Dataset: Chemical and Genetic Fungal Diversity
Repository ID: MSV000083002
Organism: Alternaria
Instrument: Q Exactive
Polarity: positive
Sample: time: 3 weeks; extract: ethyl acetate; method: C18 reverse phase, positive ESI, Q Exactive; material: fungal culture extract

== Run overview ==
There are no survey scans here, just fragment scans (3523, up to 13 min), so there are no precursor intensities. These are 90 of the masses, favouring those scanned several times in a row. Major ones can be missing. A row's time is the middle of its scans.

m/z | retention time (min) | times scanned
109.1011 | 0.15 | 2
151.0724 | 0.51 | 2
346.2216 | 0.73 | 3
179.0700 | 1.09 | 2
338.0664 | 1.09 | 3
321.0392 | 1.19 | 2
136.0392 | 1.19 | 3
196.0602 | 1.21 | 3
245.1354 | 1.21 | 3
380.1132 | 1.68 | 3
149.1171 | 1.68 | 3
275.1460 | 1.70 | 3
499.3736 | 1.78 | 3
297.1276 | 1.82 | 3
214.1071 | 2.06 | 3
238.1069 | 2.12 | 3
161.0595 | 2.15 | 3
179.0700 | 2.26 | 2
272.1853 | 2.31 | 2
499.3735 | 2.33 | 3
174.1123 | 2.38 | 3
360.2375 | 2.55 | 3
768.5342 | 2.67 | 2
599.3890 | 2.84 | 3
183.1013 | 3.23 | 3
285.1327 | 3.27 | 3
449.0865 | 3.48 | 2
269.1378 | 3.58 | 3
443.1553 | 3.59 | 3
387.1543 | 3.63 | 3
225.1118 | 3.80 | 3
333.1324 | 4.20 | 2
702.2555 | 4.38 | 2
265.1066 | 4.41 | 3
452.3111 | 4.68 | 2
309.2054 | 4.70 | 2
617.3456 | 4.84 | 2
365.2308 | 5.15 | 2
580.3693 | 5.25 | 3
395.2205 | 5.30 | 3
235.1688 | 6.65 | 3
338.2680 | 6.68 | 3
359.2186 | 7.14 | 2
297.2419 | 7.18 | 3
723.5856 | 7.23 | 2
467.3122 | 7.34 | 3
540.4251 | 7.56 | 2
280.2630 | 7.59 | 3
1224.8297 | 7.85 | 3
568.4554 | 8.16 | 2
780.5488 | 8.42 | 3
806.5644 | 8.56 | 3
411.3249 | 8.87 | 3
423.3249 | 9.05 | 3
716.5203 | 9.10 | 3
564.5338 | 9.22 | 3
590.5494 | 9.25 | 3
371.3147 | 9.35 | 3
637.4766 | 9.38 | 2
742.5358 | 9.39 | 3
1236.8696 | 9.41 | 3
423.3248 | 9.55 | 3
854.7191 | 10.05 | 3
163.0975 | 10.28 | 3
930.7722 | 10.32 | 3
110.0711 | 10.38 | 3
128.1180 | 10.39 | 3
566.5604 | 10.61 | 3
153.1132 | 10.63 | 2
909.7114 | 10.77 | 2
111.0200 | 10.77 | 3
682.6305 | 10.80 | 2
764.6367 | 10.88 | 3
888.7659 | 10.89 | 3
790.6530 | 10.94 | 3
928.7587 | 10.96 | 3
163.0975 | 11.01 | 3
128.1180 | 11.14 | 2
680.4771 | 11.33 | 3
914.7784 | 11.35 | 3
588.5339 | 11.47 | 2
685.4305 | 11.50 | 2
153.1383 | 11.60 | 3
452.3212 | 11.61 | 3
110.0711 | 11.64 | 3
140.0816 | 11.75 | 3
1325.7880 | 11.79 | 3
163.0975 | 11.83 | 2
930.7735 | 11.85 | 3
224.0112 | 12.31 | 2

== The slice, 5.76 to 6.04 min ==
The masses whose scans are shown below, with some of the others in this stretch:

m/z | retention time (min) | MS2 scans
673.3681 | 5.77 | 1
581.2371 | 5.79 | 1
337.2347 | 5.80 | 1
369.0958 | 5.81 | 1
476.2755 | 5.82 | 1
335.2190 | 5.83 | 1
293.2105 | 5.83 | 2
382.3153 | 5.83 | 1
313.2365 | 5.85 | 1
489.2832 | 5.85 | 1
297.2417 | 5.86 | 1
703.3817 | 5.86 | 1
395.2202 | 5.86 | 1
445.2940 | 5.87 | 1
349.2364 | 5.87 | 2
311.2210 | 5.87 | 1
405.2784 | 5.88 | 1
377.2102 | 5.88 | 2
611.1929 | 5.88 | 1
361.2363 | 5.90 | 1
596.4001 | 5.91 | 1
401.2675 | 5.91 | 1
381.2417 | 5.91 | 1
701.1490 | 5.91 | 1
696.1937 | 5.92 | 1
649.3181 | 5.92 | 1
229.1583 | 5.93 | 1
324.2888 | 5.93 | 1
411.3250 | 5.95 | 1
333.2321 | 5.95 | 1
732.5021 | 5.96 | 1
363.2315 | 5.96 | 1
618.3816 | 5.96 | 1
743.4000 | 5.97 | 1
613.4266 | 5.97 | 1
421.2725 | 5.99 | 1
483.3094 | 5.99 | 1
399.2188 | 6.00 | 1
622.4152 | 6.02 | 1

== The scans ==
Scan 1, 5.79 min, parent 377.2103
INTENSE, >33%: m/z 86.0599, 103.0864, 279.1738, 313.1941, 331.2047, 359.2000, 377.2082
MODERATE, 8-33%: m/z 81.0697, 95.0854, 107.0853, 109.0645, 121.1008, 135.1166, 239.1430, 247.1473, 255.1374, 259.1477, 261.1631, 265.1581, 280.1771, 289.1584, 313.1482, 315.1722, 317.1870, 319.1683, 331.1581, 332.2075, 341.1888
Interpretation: C25H29O3+; most likely C25H28O3 as [M+H]+. No structure assigned.
Fragment ions:
377.2082: C25H29O3+ precursor
359.2000: C25H27O2+ (H2O lost)
341.1888: C25H25O+ (2 H2O lost)
331.2047: C24H27O+ (CH2O2 lost)
319.1683: C22H23O2+ (C3H6O lost)
313.1941: C24H25+ (CH2O2 + H2O lost)
289.1584: C21H21O+ (C4H8O2 lost)
279.1738: C20H23O+ (C5H6O2 lost)
265.1581: C19H21O+ (C6H8O2 lost)
261.1631: C20H21+ (C5H8O3 lost)
259.1477: C20H19+ (C5H10O3 lost)
255.1374: C17H19O2+ (C8H10O lost)
247.1473: C19H19+ (C6H10O3 lost)
239.1430: C17H19O+ (C8H10O2 lost)
135.1166: C10H15+
121.1008: C9H13+
109.0645: C7H9O+
107.0853: C8H11+
95.0854: C7H11+
81.0697: C6H9+

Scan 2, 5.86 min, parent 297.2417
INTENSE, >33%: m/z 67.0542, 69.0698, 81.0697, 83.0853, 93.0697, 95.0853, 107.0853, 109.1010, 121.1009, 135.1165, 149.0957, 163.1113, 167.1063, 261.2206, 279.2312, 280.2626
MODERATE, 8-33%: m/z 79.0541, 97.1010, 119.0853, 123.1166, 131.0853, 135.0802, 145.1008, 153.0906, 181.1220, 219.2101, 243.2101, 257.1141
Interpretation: Ion formula C18H33O3+; adduct and structure open.
Fragment ions:
279.2312: C18H31O2+ (H2O lost)
261.2206: C18H29O+ (2 H2O lost)
243.2101: C18H27+ (3 H2O lost)
219.2101: C16H27+ (C2H6O3 lost)
181.1220: C11H17O2+ (C7H16O lost)
167.1063: C10H15O2+ (C8H18O lost)
163.1113: C11H15O+
153.0906: C9H13O2+ (C9H20O lost)
149.0957: C10H13O+
145.1008: C11H13+
135.1165: C10H15+ (C8H18O3 lost)
135.0802: C9H11O+
131.0853: C10H11+
123.1166: C9H15+ (C9H18O3 lost)
121.1009: C9H13+ (C9H20O3 lost)
119.0853: C9H11+
109.1010: C8H13+ (C10H20O3 lost)
107.0853: C8H11+ (C10H22O3 lost)
97.1010: C7H13+
95.0853: C7H11+
93.0697: C7H9+
83.0853: C6H11+
81.0697: C6H9+
79.0541: C6H7+
69.0698: C5H9+
67.0542: C5H7+

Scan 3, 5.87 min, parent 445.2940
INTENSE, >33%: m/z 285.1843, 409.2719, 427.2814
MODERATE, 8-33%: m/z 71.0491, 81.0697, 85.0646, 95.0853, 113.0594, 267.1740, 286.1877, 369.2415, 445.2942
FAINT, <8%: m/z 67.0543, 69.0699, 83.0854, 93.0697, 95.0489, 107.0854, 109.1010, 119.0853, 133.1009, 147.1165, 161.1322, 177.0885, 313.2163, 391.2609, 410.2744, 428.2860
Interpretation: C27H41O5+; most likely C27H40O5 as [M+H]+. No structure assigned.
Fragment ions:
445.2942: C27H41O5+ precursor
409.2719: C27H37O3+ (2 H2O lost)
369.2415: C24H33O3+ (C3H8O2 lost)
313.2163: C21H29O2+ (C6H12O3 lost)
285.1843: C19H25O2+ (C8H16O3 lost)
267.1740: C19H23O+ (C8H18O4 lost)
161.1322: C12H17+
147.1165: C11H15+
133.1009: C10H13+
119.0853: C9H11+
113.0594: C6H9O2+
109.1010: C8H13+
107.0854: C8H11+
95.0853: C7H11+
95.0489: C6H7O+
93.0697: C7H9+
85.0646: C5H9O+
83.0854: C6H11+
81.0697: C6H9+
71.0491: C4H7O+
69.0699: C5H9+
67.0543: C5H7+

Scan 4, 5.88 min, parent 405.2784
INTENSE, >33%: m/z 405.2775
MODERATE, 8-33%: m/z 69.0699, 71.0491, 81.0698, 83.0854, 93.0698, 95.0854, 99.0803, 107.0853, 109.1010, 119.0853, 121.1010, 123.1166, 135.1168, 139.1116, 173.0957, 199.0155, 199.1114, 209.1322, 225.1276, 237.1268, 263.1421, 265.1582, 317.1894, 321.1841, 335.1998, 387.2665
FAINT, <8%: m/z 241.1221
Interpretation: Ion formula probably C28H37O2+.
Fragment ions:
405.2775: C28H37O2+ precursor
387.2665: C28H35O+ (H2O lost)
335.1998: C23H27O2+ (C5H10 lost)
321.1841: C22H25O2+ (C6H12 lost)
317.1894: C23H25O+ (C5H12O lost)
265.1582: C19H21O+ (C9H16O lost)
263.1421: C19H19O+ (C9H18O lost)
241.1221: C16H17O2+ (C12H20 lost)
237.1268: C17H17O+ (C11H20O lost)
225.1276: C16H17O+ (C12H20O lost)
209.1322: C16H17+ (C12H20O2 lost)
199.1114: C14H15O+
173.0957: C12H13O+
139.1116: C9H15O+
135.1168: C10H15+
123.1166: C9H15+
121.1010: C9H13+
119.0853: C9H11+
109.1010: C8H13+
107.0853: C8H11+
99.0803: C6H11O+
95.0854: C7H11+
93.0698: C7H9+
83.0854: C6H11+
81.0698: C6H9+
71.0491: C4H7O+
69.0699: C5H9+

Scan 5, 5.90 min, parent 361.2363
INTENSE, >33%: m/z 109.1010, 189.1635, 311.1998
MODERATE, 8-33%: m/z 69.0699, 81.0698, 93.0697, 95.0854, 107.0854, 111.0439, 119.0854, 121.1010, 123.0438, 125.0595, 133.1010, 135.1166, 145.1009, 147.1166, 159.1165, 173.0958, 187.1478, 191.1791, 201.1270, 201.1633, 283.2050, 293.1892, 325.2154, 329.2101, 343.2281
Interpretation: Ion formula C22H33O4+; adduct and structure open. Class: Prenol lipids.
Fragment ions:
329.2101: C21H29O3+ (CH4O lost)
325.2154: C22H29O2+ (2 H2O lost)
311.1998: C21H27O2+
293.1892: C21H25O+
283.2050: C20H27O+ (C2H6O3 lost)
201.1633: C15H21+ (C7H12O4 lost)
201.1270: C14H17O+ (C8H16O3 lost)
191.1791: C14H23+ (C8H10O4 lost)
189.1635: C14H21+ (C8H12O4 lost)
187.1478: C14H19+ (C8H14O4 lost)
173.0958: C12H13O+ (C10H20O3 lost)
159.1165: C12H15+
147.1166: C11H15+
145.1009: C11H13+
135.1166: C10H15+
133.1010: C10H13+
125.0595: C7H9O2+
123.0438: C7H7O2+
121.1010: C9H13+
119.0854: C9H11+
111.0439: C6H7O2+
109.1010: C8H13+
107.0854: C8H11+
95.0854: C7H11+
93.0697: C7H9+
81.0698: C6H9+
69.0699: C5H9+

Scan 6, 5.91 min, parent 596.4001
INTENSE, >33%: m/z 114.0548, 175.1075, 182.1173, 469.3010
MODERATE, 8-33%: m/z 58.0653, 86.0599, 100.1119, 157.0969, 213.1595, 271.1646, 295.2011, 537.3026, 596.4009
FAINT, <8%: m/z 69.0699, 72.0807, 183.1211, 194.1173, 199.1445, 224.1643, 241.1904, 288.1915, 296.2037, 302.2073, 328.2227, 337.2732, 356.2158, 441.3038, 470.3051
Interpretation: Ion formula C30H54N5O7+; adduct and structure open.
Fragment ions:
596.4009: C30H54N5O7+ precursor
469.3010: C23H41N4O6+ (C7H13NO lost)
337.2732: C21H37O3+
328.2227: C16H30N3O4+
302.2073: C14H28N3O4+
295.2011: C16H27N2O3+
271.1646: C13H23N2O4+
213.1595: C11H21N2O2+
182.1173: C10H16NO2+
175.1075: C7H15N2O3+
157.0969: C7H13N2O2+
114.0548: C5H8NO2+
100.1119: C6H14N+
86.0599: C4H8NO+
72.0807: C4H10N+
58.0653: C3H8N+

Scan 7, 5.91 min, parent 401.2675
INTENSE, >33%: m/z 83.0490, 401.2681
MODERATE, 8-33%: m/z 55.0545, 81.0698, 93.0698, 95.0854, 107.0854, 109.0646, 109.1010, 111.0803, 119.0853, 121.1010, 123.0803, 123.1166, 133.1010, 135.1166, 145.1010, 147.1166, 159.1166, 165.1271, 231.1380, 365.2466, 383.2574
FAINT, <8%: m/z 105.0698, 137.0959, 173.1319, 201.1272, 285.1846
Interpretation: C25H37O4+; most likely C25H36O4 as [M+H]+. No structure assigned.
Fragment ions:
401.2681: C25H37O4+ precursor
383.2574: C25H35O3+ (H2O lost)
365.2466: C25H33O2+ (2 H2O lost)
285.1846: C19H25O2+ (C6H12O2 lost)
231.1380: C15H19O2+ (C10H18O2 lost)
201.1272: C14H17O+
173.1319: C13H17+
165.1271: C11H17O+
159.1166: C12H15+
147.1166: C11H15+
145.1010: C11H13+
137.0959: C9H13O+
135.1166: C10H15+
133.1010: C10H13+
123.1166: C9H15+
123.0803: C8H11O+
121.1010: C9H13+
119.0853: C9H11+
111.0803: C7H11O+
109.1010: C8H13+
109.0646: C7H9O+
107.0854: C8H11+
105.0698: C8H9+
95.0854: C7H11+
93.0698: C7H9+
83.0490: C5H7O+
81.0698: C6H9+
55.0545: C4H7+

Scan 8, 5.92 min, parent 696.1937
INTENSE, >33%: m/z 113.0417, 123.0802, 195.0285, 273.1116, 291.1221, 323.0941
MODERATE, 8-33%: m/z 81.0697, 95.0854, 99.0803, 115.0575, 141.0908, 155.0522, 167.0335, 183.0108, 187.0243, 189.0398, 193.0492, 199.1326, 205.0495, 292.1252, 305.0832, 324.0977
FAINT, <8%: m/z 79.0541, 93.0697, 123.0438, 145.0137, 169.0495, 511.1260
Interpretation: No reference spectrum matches. No confident formula. By mass alone: 169.0495 C8H9O4+, 141.0908 C8H13O2+, 123.0802 C8H11O+, 123.0438 C7H7O2+, 99.0803 C6H11O+, 95.0854 C7H11+, 93.0697 C7H9+, 81.0697 C6H9+, 79.0541 C6H7+.

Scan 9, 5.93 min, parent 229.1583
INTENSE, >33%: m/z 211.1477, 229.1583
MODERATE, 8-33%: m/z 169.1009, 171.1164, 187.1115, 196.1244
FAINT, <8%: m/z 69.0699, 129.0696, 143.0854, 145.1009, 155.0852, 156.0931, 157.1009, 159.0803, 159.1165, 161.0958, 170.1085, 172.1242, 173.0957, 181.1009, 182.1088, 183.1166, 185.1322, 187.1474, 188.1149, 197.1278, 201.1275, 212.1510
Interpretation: Ion formula C16H21O+; adduct and structure open.
Fragment ions:
229.1583: C16H21O+ precursor
211.1477: C16H19+ (H2O lost)
196.1244: C15H16+•
187.1474: C14H19+ (C2H2O lost)
187.1115: C13H15O+ (C3H6 lost)
183.1166: C14H15+ (C2H6O lost)
173.0957: C12H13O+ (C4H8 lost)
172.1242: C13H16+•
171.1164: C13H15+ (C3H6O lost)
170.1085: C13H14+•
169.1009: C13H13+ (C3H8O lost)
159.1165: C12H15+ (C4H6O lost)
157.1009: C12H13+ (C4H8O lost)
155.0852: C12H11+ (C4H10O lost)
145.1009: C11H13+ (C5H8O lost)

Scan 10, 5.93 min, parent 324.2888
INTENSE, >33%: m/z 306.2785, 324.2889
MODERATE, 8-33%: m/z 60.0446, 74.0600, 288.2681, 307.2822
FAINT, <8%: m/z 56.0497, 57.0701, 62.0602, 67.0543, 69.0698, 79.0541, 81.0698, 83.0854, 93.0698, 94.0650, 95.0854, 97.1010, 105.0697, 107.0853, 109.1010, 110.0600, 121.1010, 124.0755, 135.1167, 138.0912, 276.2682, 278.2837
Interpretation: Ion formula C20H38NO2+; adduct and structure open.
Fragment ions:
324.2889: C20H38NO2+ precursor
306.2785: C20H36NO+ (H2O lost)
288.2681: C20H34N+ (2 H2O lost)
278.2837: C19H36N+ (CH2O2 lost)
276.2682: C19H34N+ (CH4O2 lost)
138.0912: C8H12NO+ (C12H26O lost)
95.0854: C7H11+
93.0698: C7H9+
81.0698: C6H9+
74.0600: C3H8NO+
62.0602: C2H8NO+
60.0446: C2H6NO+

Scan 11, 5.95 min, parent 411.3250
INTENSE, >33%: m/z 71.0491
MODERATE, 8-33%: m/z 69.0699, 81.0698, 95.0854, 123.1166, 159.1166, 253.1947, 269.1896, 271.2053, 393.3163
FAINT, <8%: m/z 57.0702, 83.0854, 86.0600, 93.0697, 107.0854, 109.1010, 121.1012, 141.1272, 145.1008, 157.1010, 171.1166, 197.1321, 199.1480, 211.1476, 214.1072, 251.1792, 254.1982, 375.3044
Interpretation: Ion formula C28H43O2+; adduct and structure open.
Fragment ions:
375.3044: C28H39+ (2 H2O lost)
271.2053: C19H27O+ (C9H16O lost)
269.1896: C19H25O+ (C9H18O lost)
253.1947: C19H25+ (C9H18O2 lost)
251.1792: C19H23+ (C9H20O2 lost)
211.1476: C16H19+
197.1321: C15H17+
171.1166: C13H15+
159.1166: C12H15+
157.1010: C12H13+
145.1008: C11H13+
141.1272: C9H17O+
123.1166: C9H15+
121.1012: C9H13+
109.1010: C8H13+
107.0854: C8H11+
95.0854: C7H11+
83.0854: C6H11+
81.0698: C6H9+
71.0491: C4H7O+
69.0699: C5H9+

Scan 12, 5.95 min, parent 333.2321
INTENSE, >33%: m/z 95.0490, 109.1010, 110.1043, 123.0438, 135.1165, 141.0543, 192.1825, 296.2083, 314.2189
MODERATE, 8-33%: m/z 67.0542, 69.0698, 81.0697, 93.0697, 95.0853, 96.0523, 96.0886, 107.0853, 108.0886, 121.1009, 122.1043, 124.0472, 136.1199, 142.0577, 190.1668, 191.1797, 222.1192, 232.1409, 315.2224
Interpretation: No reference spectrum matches. No confident formula. By mass alone: 135.1165 C10H15+, 123.0438 C7H7O2+, 121.1009 C9H13+, 109.1010 C8H13+, 107.0853 C8H11+, 95.0853 C7H11+, 95.0490 C6H7O+, 93.0697 C7H9+, 81.0697 C6H9+, 69.0698 C5H9+, 67.0542 C5H7+.

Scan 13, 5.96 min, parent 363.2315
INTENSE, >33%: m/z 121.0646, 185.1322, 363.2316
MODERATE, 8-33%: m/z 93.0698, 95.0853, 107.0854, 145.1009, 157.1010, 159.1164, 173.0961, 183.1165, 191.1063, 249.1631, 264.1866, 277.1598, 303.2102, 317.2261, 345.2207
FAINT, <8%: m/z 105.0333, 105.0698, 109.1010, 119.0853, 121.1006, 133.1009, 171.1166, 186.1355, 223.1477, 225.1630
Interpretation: Ion formula C25H31O2+; adduct and structure open.
Fragment ions:
363.2316: C25H31O2+ precursor
345.2207: C25H29O+ (H2O lost)
317.2261: C24H29+ (CH2O2 lost)
303.2102: C23H27+ (C2H4O2 lost)
264.1866: C20H24+•
249.1631: C19H21+ (C6H10O2 lost)
225.1630: C17H21+ (C8H10O2 lost)
223.1477: C17H19+ (C8H12O2 lost)
191.1063: C12H15O2+ (C13H16 lost)
185.1322: C14H17+ (C11H14O2 lost)
183.1165: C14H15+ (C11H16O2 lost)
173.0961: C12H13O+ (C13H18O lost)
171.1166: C13H15+ (C12H16O2 lost)
159.1164: C12H15+
157.1010: C12H13+
145.1009: C11H13+
133.1009: C10H13+
121.1006: C9H13+
121.0646: C8H9O+
119.0853: C9H11+
109.1010: C8H13+
107.0854: C8H11+
105.0698: C8H9+
105.0333: C7H5O+
95.0853: C7H11+
93.0698: C7H9+

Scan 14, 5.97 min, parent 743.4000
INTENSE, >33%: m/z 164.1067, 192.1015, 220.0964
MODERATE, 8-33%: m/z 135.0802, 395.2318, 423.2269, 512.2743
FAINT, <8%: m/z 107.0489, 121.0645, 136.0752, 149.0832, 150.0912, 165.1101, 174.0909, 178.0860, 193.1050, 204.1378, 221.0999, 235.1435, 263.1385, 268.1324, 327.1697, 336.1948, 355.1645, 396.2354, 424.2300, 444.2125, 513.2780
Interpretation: Ion formula probably C42H55N4O8+.
Fragment ions:
512.2743: C28H38N3O6+
423.2269: C25H31N2O4+
395.2318: C24H31N2O3+
263.1385: C14H19N2O3+
235.1435: C13H19N2O2+
220.0964: C12H14NO3+
192.1015: C11H14NO2+
178.0860: C10H12NO2+
164.1067: C10H14NO+
136.0752: C8H10NO+
135.0802: C9H11O+
121.0645: C8H9O+
107.0489: C7H7O+

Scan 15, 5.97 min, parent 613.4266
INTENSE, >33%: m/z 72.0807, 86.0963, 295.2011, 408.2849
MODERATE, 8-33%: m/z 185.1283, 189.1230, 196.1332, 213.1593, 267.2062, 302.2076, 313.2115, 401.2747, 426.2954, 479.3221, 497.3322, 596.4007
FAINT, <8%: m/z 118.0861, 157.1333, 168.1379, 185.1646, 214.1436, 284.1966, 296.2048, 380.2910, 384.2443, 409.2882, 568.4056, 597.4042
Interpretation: [M+NH4]+ of C30H53N5O7; a weak lead is Isariin B, CCCCCCC1CC(=O)NCC(=O)NC(C(C)C)C(=O)NC(CC(C)C)C(=O)NC(C)C(=O)NC(C(C)C)C(=O)O1 or something close to it.
Fragment ions:
596.4007: C30H54N5O7+ (NH3 lost)
568.4056: C29H54N5O6+ (CH3NO lost)
497.3322: C25H45N4O6+ (C5H12N2O lost)
479.3221: C25H43N4O5+ (C5H14N2O2 lost)
426.2954: C22H40N3O5+ (C8H17N3O2 lost)
408.2849: C22H38N3O4+
401.2747: C19H37N4O5+
384.2443: C14H34N5O7+
380.2910: C21H38N3O3+
313.2115: C16H29N2O4+
302.2076: C14H28N3O4+
295.2011: C16H27N2O3+
284.1966: C14H26N3O3+
267.2062: C15H27N2O2+
214.1436: C11H20NO3+
213.1593: C11H21N2O2+
196.1332: C11H18NO2+
189.1230: C8H17N2O3+
185.1646: C10H21N2O+
185.1283: C9H17N2O2+
168.1379: C10H18NO+
157.1333: C8H17N2O+
118.0861: C5H12NO2+
86.0963: C5H12N+
72.0807: C4H10N+
Structure candidates for C30H53N5O7 [M+NH4]+, most likely first:
0.18 Isariin B, CCCCCCC1CC(=O)NCC(=O)NC(C(C)C)C(=O)NC(CC(C)C)C(=O)NC(C)C(=O)NC(C(C)C)C(=O)O1
0.11 CCCCC(C)C1CC(=O)NCC(=O)NC(C(C)C)C(=O)NC(CC(C)C)C(=O)NC(C)C(=O)NC(C(C)C)C(=O)O1
0.71 not listed

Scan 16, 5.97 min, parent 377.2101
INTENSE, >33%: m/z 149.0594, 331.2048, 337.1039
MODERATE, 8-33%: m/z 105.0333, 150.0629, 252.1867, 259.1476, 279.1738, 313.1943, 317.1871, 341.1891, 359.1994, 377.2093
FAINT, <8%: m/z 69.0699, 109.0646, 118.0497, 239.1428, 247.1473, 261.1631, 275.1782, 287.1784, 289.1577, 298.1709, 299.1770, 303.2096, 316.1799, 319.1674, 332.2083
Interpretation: C25H29O3+; most likely C25H28O3 as [M+H]+. No structure assigned.
Fragment ions:
377.2093: C25H29O3+ precursor
359.1994: C25H27O2+ (H2O lost)
341.1891: C25H25O+ (2 H2O lost)
331.2048: C24H27O+ (CH2O2 lost)
313.1943: C24H25+ (CH2O2 + H2O lost)
303.2096: C23H27+ (C2H2O3 lost)
289.1577: C21H21O+ (C4H8O2 lost)
287.1784: C22H23+ (C3H6O3 lost)
279.1738: C20H23O+ (C5H6O2 lost)
261.1631: C20H21+ (C5H8O3 lost)
259.1476: C20H19+ (C5H10O3 lost)
247.1473: C19H19+ (C6H10O3 lost)
239.1428: C17H19O+ (C8H10O2 lost)
149.0594: C9H9O2+
109.0646: C7H9O+
105.0333: C7H5O+
69.0699: C5H9+
Structure candidates, most likely first:
0.11 CC1(C)C=CC(C)(C)c2cc(C3=C4CC(C=CC(=O)O)OC4CC=C3)ccc21 as [M+H]+
0.06 Curvulaide A, CC(=O)Cc1c(C)cc2c(c1C=C(C)C=C(C)C=CC(=O)O)C(C)C(=O)C(C)C2 as [M+H-H2O]+
0.83 not listed

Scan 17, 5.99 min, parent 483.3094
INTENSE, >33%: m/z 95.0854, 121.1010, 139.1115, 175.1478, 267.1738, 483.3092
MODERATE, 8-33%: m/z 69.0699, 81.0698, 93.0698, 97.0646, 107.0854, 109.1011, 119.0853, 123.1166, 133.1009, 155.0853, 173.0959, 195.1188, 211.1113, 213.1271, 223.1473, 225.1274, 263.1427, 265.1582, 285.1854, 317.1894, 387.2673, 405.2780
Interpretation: The ion is best explained as C30H43O5+.
Fragment ions:
483.3092: C30H43O5+ precursor
405.2780: C28H37O2+ (C2H6O3 lost)
387.2673: C28H35O+
285.1854: C19H25O2+ (C11H18O3 lost)
267.1738: C19H23O+
265.1582: C19H21O+
263.1427: C19H19O+
225.1274: C16H17O+
223.1473: C17H19+
213.1271: C15H17O+
211.1113: C15H15O+
175.1478: C13H19+
173.0959: C12H13O+
155.0853: C12H11+
139.1115: C9H15O+
133.1009: C10H13+
123.1166: C9H15+
121.1010: C9H13+
119.0853: C9H11+
109.1011: C8H13+
107.0854: C8H11+
97.0646: C6H9O+
95.0854: C7H11+
93.0698: C7H9+
81.0698: C6H9+
69.0699: C5H9+

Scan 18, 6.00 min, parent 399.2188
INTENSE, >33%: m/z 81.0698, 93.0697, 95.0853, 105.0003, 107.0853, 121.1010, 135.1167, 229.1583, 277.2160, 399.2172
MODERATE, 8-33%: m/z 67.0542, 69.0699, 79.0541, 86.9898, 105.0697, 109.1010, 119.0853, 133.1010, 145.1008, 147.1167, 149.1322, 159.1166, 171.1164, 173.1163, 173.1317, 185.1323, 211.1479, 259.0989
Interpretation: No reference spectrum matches. Formula candidates: C21H35O5S+, score 0.81. Assuming C21H35O5S+: assigned product ions: 277.2160 C18H29O2+, 259.0989 C12H19O4S+, 229.1583 C16H21O+, 211.1479 C16H19+, 185.1323 C14H17+, 173.1317 C13H17+, 173.1163 C9H17O3+, 171.1164 C13H15+, 159.1166 C12H15+, 149.1322 C11H17+, 147.1167 C11H15+, 145.1008 C11H13+, 135.1167 C10H15+, 133.1010 C10H13+, 121.1010 C9H13+, 119.0853 C9H11+, 109.1010 C8H13+, 107.0853 C8H11+, 105.0697 C8H9+, 105.0003 C3H5O2S+, 95.0853 C7H11+, 93.0697 C7H9+, 86.9898 C3H3OS+, 81.0698 C6H9+, 79.0541 C6H7+, 69.0699 C5H9+, 67.0542 C5H7+.

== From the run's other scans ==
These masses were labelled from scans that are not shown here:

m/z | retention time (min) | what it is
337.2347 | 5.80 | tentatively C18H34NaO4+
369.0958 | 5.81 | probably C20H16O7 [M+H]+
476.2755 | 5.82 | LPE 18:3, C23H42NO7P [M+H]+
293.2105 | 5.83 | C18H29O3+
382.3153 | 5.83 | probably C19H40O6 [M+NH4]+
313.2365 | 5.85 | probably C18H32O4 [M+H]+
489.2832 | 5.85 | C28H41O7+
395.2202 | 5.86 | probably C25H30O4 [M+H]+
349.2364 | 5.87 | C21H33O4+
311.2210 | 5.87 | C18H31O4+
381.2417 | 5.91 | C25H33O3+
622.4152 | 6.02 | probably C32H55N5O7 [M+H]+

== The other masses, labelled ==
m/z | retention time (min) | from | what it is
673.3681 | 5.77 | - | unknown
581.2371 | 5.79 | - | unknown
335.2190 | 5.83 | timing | probably [M+Na]+ of the molecule that gives 313.2365 (C18H32O4)
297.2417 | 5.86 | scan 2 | C18H33O3+
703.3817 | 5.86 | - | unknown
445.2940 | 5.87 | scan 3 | probably C27H40O5 [M+H]+
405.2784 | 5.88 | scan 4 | tentatively C28H37O2+
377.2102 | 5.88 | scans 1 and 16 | probably C25H28O3 [M+H]+
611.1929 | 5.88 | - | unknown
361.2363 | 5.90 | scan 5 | C22H33O4+
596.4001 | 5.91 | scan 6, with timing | probably [M+H]+ of the molecule that gives 613.4266 (tentatively Isariin B or an isomer)
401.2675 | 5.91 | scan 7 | probably C25H36O4 [M+H]+
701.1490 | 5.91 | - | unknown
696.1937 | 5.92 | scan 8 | unknown
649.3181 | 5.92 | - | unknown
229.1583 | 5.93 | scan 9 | C16H21O+
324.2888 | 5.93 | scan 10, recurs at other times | C20H38NO2+ (perhaps background, or a peak's tail)
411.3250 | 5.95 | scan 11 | C28H43O2+
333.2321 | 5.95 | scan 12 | unknown
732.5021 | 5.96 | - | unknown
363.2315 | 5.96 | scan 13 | C25H31O2+
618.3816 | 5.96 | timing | probably [M+Na]+ of the molecule that gives 613.4266 (tentatively Isariin B or an isomer)
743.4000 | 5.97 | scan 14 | tentatively C42H55N4O8+
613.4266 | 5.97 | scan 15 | tentatively Isariin B or an isomer, C30H53N5O7 [M+NH4]+
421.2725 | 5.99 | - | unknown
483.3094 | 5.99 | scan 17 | C30H43O5+
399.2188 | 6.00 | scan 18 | unknown

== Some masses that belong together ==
- At 5.85 min, 2 masses probably come from one molecule, C18H32O4: 313.2365 [M+H]+ and 335.2190 [M+Na]+.
- At 5.97 min, 3 masses probably come from one molecule, tentatively Isariin B or an isomer (C30H53N5O7): 613.4266 [M+NH4]+, 596.4001 [M+H]+ and 618.3816 [M+Na]+.